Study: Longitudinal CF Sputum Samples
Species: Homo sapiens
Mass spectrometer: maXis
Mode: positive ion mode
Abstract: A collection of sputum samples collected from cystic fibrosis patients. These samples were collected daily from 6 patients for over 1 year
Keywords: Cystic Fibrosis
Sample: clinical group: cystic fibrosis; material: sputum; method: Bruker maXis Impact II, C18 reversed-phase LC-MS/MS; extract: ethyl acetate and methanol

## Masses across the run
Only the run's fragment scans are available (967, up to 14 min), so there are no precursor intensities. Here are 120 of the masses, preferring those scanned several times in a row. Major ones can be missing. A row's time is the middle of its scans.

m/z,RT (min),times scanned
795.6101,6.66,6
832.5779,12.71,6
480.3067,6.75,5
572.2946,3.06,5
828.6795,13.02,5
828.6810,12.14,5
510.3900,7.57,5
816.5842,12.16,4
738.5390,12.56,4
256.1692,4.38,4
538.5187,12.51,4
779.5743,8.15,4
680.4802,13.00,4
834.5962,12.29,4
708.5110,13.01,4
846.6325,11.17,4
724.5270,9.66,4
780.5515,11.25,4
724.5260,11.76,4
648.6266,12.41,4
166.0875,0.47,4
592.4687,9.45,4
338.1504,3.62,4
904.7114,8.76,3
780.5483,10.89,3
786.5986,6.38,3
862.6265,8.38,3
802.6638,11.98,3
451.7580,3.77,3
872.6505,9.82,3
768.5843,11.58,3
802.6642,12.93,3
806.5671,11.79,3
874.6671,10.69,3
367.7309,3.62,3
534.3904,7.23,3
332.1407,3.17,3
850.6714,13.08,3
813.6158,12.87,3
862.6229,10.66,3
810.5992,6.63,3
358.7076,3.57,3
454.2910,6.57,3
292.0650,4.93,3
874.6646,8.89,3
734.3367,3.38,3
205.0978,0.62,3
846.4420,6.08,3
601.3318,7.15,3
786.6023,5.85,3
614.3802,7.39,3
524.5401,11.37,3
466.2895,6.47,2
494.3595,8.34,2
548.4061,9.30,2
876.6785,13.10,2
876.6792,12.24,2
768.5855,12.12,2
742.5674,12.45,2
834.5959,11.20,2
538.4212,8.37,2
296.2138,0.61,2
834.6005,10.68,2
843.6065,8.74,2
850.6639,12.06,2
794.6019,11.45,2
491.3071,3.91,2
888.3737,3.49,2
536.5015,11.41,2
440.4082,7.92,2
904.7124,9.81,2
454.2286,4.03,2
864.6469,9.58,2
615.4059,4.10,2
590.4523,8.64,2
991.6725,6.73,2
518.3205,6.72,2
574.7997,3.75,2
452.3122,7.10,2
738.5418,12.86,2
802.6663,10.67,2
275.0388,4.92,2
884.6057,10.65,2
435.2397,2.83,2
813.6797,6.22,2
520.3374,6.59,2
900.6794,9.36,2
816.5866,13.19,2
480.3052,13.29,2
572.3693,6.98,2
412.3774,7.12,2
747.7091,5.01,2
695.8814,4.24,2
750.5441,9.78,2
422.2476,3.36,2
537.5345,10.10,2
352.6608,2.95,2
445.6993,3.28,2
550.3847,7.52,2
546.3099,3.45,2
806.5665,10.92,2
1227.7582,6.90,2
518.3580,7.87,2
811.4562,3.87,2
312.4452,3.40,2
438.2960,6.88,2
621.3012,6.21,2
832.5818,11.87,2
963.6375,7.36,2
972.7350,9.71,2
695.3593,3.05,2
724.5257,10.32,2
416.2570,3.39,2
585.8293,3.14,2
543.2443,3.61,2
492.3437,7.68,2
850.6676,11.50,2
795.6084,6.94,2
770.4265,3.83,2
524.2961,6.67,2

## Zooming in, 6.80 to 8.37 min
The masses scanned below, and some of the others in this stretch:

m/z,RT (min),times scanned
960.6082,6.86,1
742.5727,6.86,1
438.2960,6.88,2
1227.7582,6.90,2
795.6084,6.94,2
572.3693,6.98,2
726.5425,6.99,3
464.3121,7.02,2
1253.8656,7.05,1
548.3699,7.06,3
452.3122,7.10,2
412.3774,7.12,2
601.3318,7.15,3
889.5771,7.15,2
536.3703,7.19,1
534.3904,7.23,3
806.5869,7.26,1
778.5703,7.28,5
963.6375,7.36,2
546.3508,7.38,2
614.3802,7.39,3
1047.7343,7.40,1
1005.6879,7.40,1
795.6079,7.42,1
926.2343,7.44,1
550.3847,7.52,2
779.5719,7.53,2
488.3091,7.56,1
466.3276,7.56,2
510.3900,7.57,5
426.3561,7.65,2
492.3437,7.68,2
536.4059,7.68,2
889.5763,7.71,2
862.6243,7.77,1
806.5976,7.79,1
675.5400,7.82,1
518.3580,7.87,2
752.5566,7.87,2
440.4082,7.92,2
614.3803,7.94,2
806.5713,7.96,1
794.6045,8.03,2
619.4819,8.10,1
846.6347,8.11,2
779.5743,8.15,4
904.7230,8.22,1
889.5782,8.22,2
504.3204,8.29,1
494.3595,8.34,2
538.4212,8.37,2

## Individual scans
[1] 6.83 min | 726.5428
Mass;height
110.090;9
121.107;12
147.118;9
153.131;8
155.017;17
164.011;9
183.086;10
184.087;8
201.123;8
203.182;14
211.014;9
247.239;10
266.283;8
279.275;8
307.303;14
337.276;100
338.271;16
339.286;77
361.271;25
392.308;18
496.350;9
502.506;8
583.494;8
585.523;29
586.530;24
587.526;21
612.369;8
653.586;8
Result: Ion formula probably C41H77NO7P+. Likely class: Glycerophospholipids.
Assigned peaks:
  147.118: C11H15+
  164.011: C4H7NO4P+
  203.182: C15H23+
  266.283: C18H36N+
  307.303: C21H39O+
  337.276: C21H37O3+
  338.271: C20H36NO3+
  502.506: C34H64NO+
  585.523: C39H69O3+
  586.530: C35H73NO3P+

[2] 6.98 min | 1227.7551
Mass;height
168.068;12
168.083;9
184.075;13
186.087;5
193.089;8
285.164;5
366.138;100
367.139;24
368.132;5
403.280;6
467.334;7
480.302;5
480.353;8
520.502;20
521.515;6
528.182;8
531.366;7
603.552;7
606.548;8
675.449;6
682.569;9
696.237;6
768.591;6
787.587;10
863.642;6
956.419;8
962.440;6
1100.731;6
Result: Ion formula probably C60H111N2O23+.
Assigned peaks:
  168.068: C8H10NO3+
  168.083: C12H10N+
  480.302: C26H42NO7+
  768.591: C40H82NO12+
Structure candidates for C60H110N2O23 [M+H]+, most likely first:
  Gb4Cer d18:1/16:0, CCCCCCCCCCCCCC=CC(O)C(COC1OC(CO)C(OC2OC(CO)C(OC3OC(CO)C(O)C(OC4OC(CO)C(O)C(O)C4NC(C)=O)C3O)C(O)C2O)C(O)C1O)NC(=O)CCCCCCCCCCCCCCC 9%
  GA1 d18:1/16:0, CCCCCCCCCCCCCC=CC(O)C(COC1OC(CO)C(OC2OC(CO)C(OC3OC(CO)C(O)C(OC4OC(CO)C(O)C(O)C4O)C3NC(C)=O)C(O)C2O)C(O)C1O)NC(=O)CCCCCCCCCCCCCCC 7%
  GA1 d20:0/14:1, CCCCC=CCCCCCCCC(=O)NC(COC1OC(CO)C(OC2OC(CO)C(OC3OC(CO)C(O)C(OC4OC(CO)C(O)C(O)C4O)C3NC(C)=O)C(O)C2O)C(O)C1O)C(O)CCCCCCCCCCCCCCCCC 3%
  none of these 81%

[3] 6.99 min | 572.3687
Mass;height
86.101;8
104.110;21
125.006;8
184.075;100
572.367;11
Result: Tentatively the lipid LPC 22:4 (C30H54NO7P, [M+H]+).

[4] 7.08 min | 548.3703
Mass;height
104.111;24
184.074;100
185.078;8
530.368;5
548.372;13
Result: Tentatively the lipid LPC 20:2 (C28H54NO7P, [M+H]+).
Assigned peaks:
  530.368: C28H53NO6P+ (H2O lost)
  548.372: C28H55NO7P+ precursor

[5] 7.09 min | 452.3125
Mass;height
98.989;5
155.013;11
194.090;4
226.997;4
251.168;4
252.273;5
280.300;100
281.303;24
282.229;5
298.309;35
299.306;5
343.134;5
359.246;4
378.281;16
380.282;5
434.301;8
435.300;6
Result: Tentatively the lipid LPE O-17:1 (C22H46NO6P, [M+H]+). This scan alone may not settle the call.
Assigned peaks:
  280.300: C19H38N+
  298.309: C19H40NO+
  378.281: C19H41NO4P+ (C3H6O2 lost)
  434.301: C22H45NO5P+ (H2O lost)

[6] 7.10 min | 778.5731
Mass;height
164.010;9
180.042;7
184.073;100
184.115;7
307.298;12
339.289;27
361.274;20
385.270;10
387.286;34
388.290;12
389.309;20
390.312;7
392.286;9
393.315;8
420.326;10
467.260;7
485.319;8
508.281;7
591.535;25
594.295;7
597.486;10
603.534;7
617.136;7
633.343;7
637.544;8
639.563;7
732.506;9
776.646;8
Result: Ion formula probably C45H81NO7P+.
Assigned peaks:
  164.010: C4H7NO4P+
  180.042: C5H11NO4P+
  307.298: C21H39O+
  339.289: C21H39O3+
  361.274: C23H37O3+
  389.309: C25H41O3+
  467.260: C25H40O6P+
  508.281: C27H43NO6P+

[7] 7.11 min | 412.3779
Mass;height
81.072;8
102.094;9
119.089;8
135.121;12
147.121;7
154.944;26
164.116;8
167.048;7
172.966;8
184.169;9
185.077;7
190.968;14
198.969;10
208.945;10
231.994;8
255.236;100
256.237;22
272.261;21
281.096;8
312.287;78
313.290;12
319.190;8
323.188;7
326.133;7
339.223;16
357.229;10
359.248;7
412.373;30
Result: Ion formula probably C25H50NO3+.

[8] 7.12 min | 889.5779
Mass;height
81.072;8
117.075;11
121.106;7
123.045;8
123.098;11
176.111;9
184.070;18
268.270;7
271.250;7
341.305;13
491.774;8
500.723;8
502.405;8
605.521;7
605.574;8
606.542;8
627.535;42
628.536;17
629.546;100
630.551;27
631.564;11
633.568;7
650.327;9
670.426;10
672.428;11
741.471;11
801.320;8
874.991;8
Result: Probably PI 38:3, C47H85O13P, as [M+H]+.
Assigned peaks:
  123.045: C7H7O2+
  341.305: C21H41O3+
  605.521: C38H69O5+
  605.574: C43H73O+
  741.471: C40H70O10P+

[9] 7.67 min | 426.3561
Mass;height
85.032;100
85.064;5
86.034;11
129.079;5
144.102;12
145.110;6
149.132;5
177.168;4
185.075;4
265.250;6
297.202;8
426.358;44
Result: Composition C25H48NO4+; not identified further. Much of the strong signal is not assigned to this ion.

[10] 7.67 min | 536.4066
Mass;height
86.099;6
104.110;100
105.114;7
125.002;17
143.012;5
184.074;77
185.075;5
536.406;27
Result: Composition C28H59NO6P+; not identified further.

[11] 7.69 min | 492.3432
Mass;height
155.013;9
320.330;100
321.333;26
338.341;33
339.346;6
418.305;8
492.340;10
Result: Probably LPE O-20:2, C25H50NO6P, as [M+H]+.
Assigned peaks:
  320.330: C22H42N+
  338.341: C22H44NO+

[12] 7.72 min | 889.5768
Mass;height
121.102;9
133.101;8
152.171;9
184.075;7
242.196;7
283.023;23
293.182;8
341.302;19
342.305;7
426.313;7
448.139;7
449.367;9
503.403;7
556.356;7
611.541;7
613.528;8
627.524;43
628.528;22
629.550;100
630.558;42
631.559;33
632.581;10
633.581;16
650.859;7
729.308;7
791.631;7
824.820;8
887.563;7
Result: Ion C47H86O13P+, likely [M+H]+ of C47H85O13P; structure open.
Assigned peaks:
  121.102: C9H13+
  133.101: C10H13+
  449.367: C28H49O4+

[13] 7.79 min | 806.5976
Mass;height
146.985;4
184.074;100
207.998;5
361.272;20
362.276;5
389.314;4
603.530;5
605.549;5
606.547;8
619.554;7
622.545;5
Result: Ion formula probably C47H85NO7P+.
Assigned peaks:
  146.985: C4H4O4P+
  361.272: C23H37O3+

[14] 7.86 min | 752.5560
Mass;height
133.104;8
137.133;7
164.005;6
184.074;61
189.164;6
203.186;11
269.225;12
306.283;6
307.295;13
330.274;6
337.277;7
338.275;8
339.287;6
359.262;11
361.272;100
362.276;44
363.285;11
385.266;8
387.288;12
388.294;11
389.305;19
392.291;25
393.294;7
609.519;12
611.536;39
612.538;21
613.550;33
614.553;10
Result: Ion formula probably C41H80NNaO7P+. Another ion of the same compound would help confirm this.
Assigned peaks:
  137.133: C10H17+
  306.283: C20H36NO+
  307.295: C19H40NaO+
  337.277: C21H37O3+
  388.294: C19H44NNaO3P+
  611.536: C39H72NaO3+

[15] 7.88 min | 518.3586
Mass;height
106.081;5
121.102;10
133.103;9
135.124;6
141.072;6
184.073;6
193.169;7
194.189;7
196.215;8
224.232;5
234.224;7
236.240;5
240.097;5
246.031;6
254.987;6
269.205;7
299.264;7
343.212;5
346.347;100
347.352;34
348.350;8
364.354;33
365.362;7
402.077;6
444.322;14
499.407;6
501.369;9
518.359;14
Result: Tentatively the lipid LPE O-22:3 (C27H52NO6P, [M+H]+). This scan alone may not settle the call.
Assigned peaks:
  121.102: C9H13+
  133.103: C10H13+
  141.072: C11H9+
  234.224: C16H28N+
  236.240: C16H30N+
  346.347: C24H44N+
  444.322: C24H47NO4P+ (C3H6O2 lost)
  518.359: C27H53NO6P+ precursor

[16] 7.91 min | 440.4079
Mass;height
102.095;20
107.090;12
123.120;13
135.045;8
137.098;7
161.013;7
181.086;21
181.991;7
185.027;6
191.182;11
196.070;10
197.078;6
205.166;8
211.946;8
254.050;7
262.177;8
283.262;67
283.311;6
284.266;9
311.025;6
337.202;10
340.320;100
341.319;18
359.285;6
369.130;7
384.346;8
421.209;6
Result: Ion formula probably C27H54NO3+. This scan alone may not settle the call.
Assigned peaks:
  137.098: C9H13O+
  191.182: C14H23+
  283.262: C18H35O2+
  340.320: C21H42NO2+
  341.319: C25H41+
  384.346: C23H46NO3+ (C4H8 lost)

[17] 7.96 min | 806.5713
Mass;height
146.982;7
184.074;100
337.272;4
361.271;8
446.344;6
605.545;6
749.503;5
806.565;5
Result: Ion C46H81NO8P+, likely [M+H]+ of C46H80NO8P; structure open. Likely class: Glycerophospholipids.
Assigned peaks:
  337.272: C21H37O3+
  361.271: C23H37O3+
  446.344: C24H49NO4P+
  806.565: C46H81NO8P+ precursor

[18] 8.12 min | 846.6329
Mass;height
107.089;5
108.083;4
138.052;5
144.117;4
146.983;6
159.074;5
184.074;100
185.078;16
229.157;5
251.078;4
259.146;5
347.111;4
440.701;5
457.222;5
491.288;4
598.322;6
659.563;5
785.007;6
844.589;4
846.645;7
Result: Ion formula probably C50H89NO7P+. This scan alone may not settle the call.
Assigned peaks:
  146.983: C4H4O4P+
  259.146: C13H24O3P+
  846.645: C50H89NO7P+ precursor

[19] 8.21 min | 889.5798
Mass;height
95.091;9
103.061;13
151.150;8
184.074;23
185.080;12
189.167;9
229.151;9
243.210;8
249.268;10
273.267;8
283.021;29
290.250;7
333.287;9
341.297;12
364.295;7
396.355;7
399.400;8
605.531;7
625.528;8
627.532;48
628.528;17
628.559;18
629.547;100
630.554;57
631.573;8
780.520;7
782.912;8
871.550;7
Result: Probably PI 38:3, C47H85O13P, as [M+H]+.
Assigned peaks:
  151.150: C11H19+
  185.080: C9H13O4+
  189.167: C14H21+
  243.210: C18H27+
  283.021: C8H12O9P+
  399.400: C29H51+
  605.531: C35H74O5P+
  625.528: C41H69O4+
  631.573: C41H75O4+

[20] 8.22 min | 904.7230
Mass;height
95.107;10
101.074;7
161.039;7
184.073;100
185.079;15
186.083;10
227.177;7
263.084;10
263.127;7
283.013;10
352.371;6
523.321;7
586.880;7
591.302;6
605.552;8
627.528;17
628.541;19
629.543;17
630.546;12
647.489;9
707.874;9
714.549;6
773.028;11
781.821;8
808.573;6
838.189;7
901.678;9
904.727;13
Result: Ion C54H99NO7P+, likely [M+H]+ of C54H98NO7P; structure open. This scan alone may not settle the call.
Assigned peaks:
  263.127: C15H19O4+
  523.321: C29H48O6P+
  628.541: C37H75NO4P+
  714.549: C40H77NO7P+
  904.727: C54H99NO7P+ precursor

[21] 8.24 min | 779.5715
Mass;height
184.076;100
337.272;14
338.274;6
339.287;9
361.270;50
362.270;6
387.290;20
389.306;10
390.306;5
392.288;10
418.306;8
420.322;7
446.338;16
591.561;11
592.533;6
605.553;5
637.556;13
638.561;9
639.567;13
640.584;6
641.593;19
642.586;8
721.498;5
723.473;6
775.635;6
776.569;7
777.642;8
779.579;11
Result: Ion formula probably C45H81NO7P+. The selected precursor is its M+1 isotope peak.

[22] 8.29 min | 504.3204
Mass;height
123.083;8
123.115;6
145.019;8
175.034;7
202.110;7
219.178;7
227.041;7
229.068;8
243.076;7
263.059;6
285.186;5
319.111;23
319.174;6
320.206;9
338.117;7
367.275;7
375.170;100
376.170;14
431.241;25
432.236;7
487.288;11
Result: Ion formula probably C29H47NO4P+.
Assigned peaks:
  123.083: C8H11O+
  229.068: C17H9O+
  319.111: C17H20O4P+
  375.170: C21H28O4P+
  376.170: C20H27NO4P+
  431.241: C25H36O4P+ (C4H11N lost)
  432.236: C24H35NO4P+ (C5H12 lost)
Structure candidates for C29H43O4P [M+NH4]+, most likely first:
  CC(C)(C)c1cc2c(c(C(C)(C)C)c1)OP(=O)(O)Oc1c(cc(C(C)(C)C)cc1C(C)(C)C)C2 48%
  none of these 52%

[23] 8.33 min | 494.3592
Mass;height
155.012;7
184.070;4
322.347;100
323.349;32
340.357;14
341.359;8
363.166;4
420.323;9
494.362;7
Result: Tentatively the lipid LPE O-20:1 (C25H52NO6P, [M+H]+). This scan alone may not settle the call.
Assigned peaks:
  155.012: C3H8O5P+
  322.347: C22H44N+
  340.357: C22H46NO+
  420.323: C22H47NO4P+ (C3H6O2 lost)
  494.362: C25H53NO6P+ precursor

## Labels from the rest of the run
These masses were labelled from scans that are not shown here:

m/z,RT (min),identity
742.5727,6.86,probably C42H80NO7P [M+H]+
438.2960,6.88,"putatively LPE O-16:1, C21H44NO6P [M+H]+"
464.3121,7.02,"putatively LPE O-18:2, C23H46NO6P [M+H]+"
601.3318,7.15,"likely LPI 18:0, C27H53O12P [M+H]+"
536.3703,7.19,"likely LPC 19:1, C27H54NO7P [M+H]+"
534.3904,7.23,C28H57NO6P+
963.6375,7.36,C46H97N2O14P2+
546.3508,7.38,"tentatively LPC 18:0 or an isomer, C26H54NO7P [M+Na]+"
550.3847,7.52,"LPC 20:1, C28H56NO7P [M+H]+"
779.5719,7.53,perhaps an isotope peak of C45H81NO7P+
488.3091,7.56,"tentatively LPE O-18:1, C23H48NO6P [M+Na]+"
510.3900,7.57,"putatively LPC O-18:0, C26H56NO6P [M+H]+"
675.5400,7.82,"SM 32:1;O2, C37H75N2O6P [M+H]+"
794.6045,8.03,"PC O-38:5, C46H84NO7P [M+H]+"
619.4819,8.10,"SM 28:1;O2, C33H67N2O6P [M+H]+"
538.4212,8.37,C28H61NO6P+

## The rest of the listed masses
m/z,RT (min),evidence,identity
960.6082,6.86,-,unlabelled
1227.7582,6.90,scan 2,tentatively C60H111N2O23+
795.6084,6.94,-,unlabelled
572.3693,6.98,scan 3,"tentatively LPC 22:4, C30H54NO7P [M+H]+"
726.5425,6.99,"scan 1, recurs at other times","tentatively C41H77NO7P+ (perhaps background, or a peak's tail)"
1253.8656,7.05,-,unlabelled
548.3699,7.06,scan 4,"tentatively LPC 20:2, C28H54NO7P [M+H]+"
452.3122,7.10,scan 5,"tentatively LPE O-17:1, C22H46NO6P [M+H]+"
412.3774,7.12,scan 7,tentatively C25H50NO3+
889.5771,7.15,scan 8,"likely PI 38:3, C47H85O13P [M+H]+"
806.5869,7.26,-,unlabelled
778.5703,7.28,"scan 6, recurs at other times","tentatively C45H81NO7P+ (perhaps background, or a peak's tail)"
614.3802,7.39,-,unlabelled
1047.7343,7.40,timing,probably [2M+H]+ of the molecule that gives 546.3508 (tentatively LPC 18:0 or an isomer)
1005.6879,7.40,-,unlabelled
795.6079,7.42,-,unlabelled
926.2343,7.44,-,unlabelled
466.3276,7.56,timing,probably [M+H]+ of the molecule that gives 488.3091 (tentatively LPE O-18:1)
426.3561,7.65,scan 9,probably C25H48NO4+ (the spectrum may be mixed)
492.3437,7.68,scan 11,"likely LPE O-20:2, C25H50NO6P [M+H]+"
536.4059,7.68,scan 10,probably C28H59NO6P+
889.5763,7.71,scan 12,probably C47H85O13P [M+H]+
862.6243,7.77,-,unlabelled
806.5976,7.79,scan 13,tentatively C47H85NO7P+
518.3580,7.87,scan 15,"tentatively LPE O-22:3, C27H52NO6P [M+H]+"
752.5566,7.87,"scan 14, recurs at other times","tentatively C41H80NNaO7P+ (perhaps background, or a peak's tail)"
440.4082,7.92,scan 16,tentatively C27H54NO3+
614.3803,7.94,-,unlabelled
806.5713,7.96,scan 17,probably C46H80NO8P [M+H]+
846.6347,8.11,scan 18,tentatively C50H89NO7P+
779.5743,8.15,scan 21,perhaps an isotope peak of C45H81NO7P+
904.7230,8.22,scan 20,probably C54H98NO7P [M+H]+
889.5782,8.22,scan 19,"likely PI 38:3, C47H85O13P [M+H]+"
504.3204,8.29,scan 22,tentatively C29H47NO4P+
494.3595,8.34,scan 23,"tentatively LPE O-20:1, C25H52NO6P [M+H]+"

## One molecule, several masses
- At 7.38 min, 2 masses probably come from one molecule, tentatively LPC 18:0 or an isomer (C26H54NO7P): 546.3508 [M+Na]+ and 1047.7343 [2M+H]+.
- At 7.56 min, 2 masses probably come from one molecule, tentatively LPE O-18:1 (C23H48NO6P): 488.3091 [M+Na]+ and 466.3276 [M+H]+.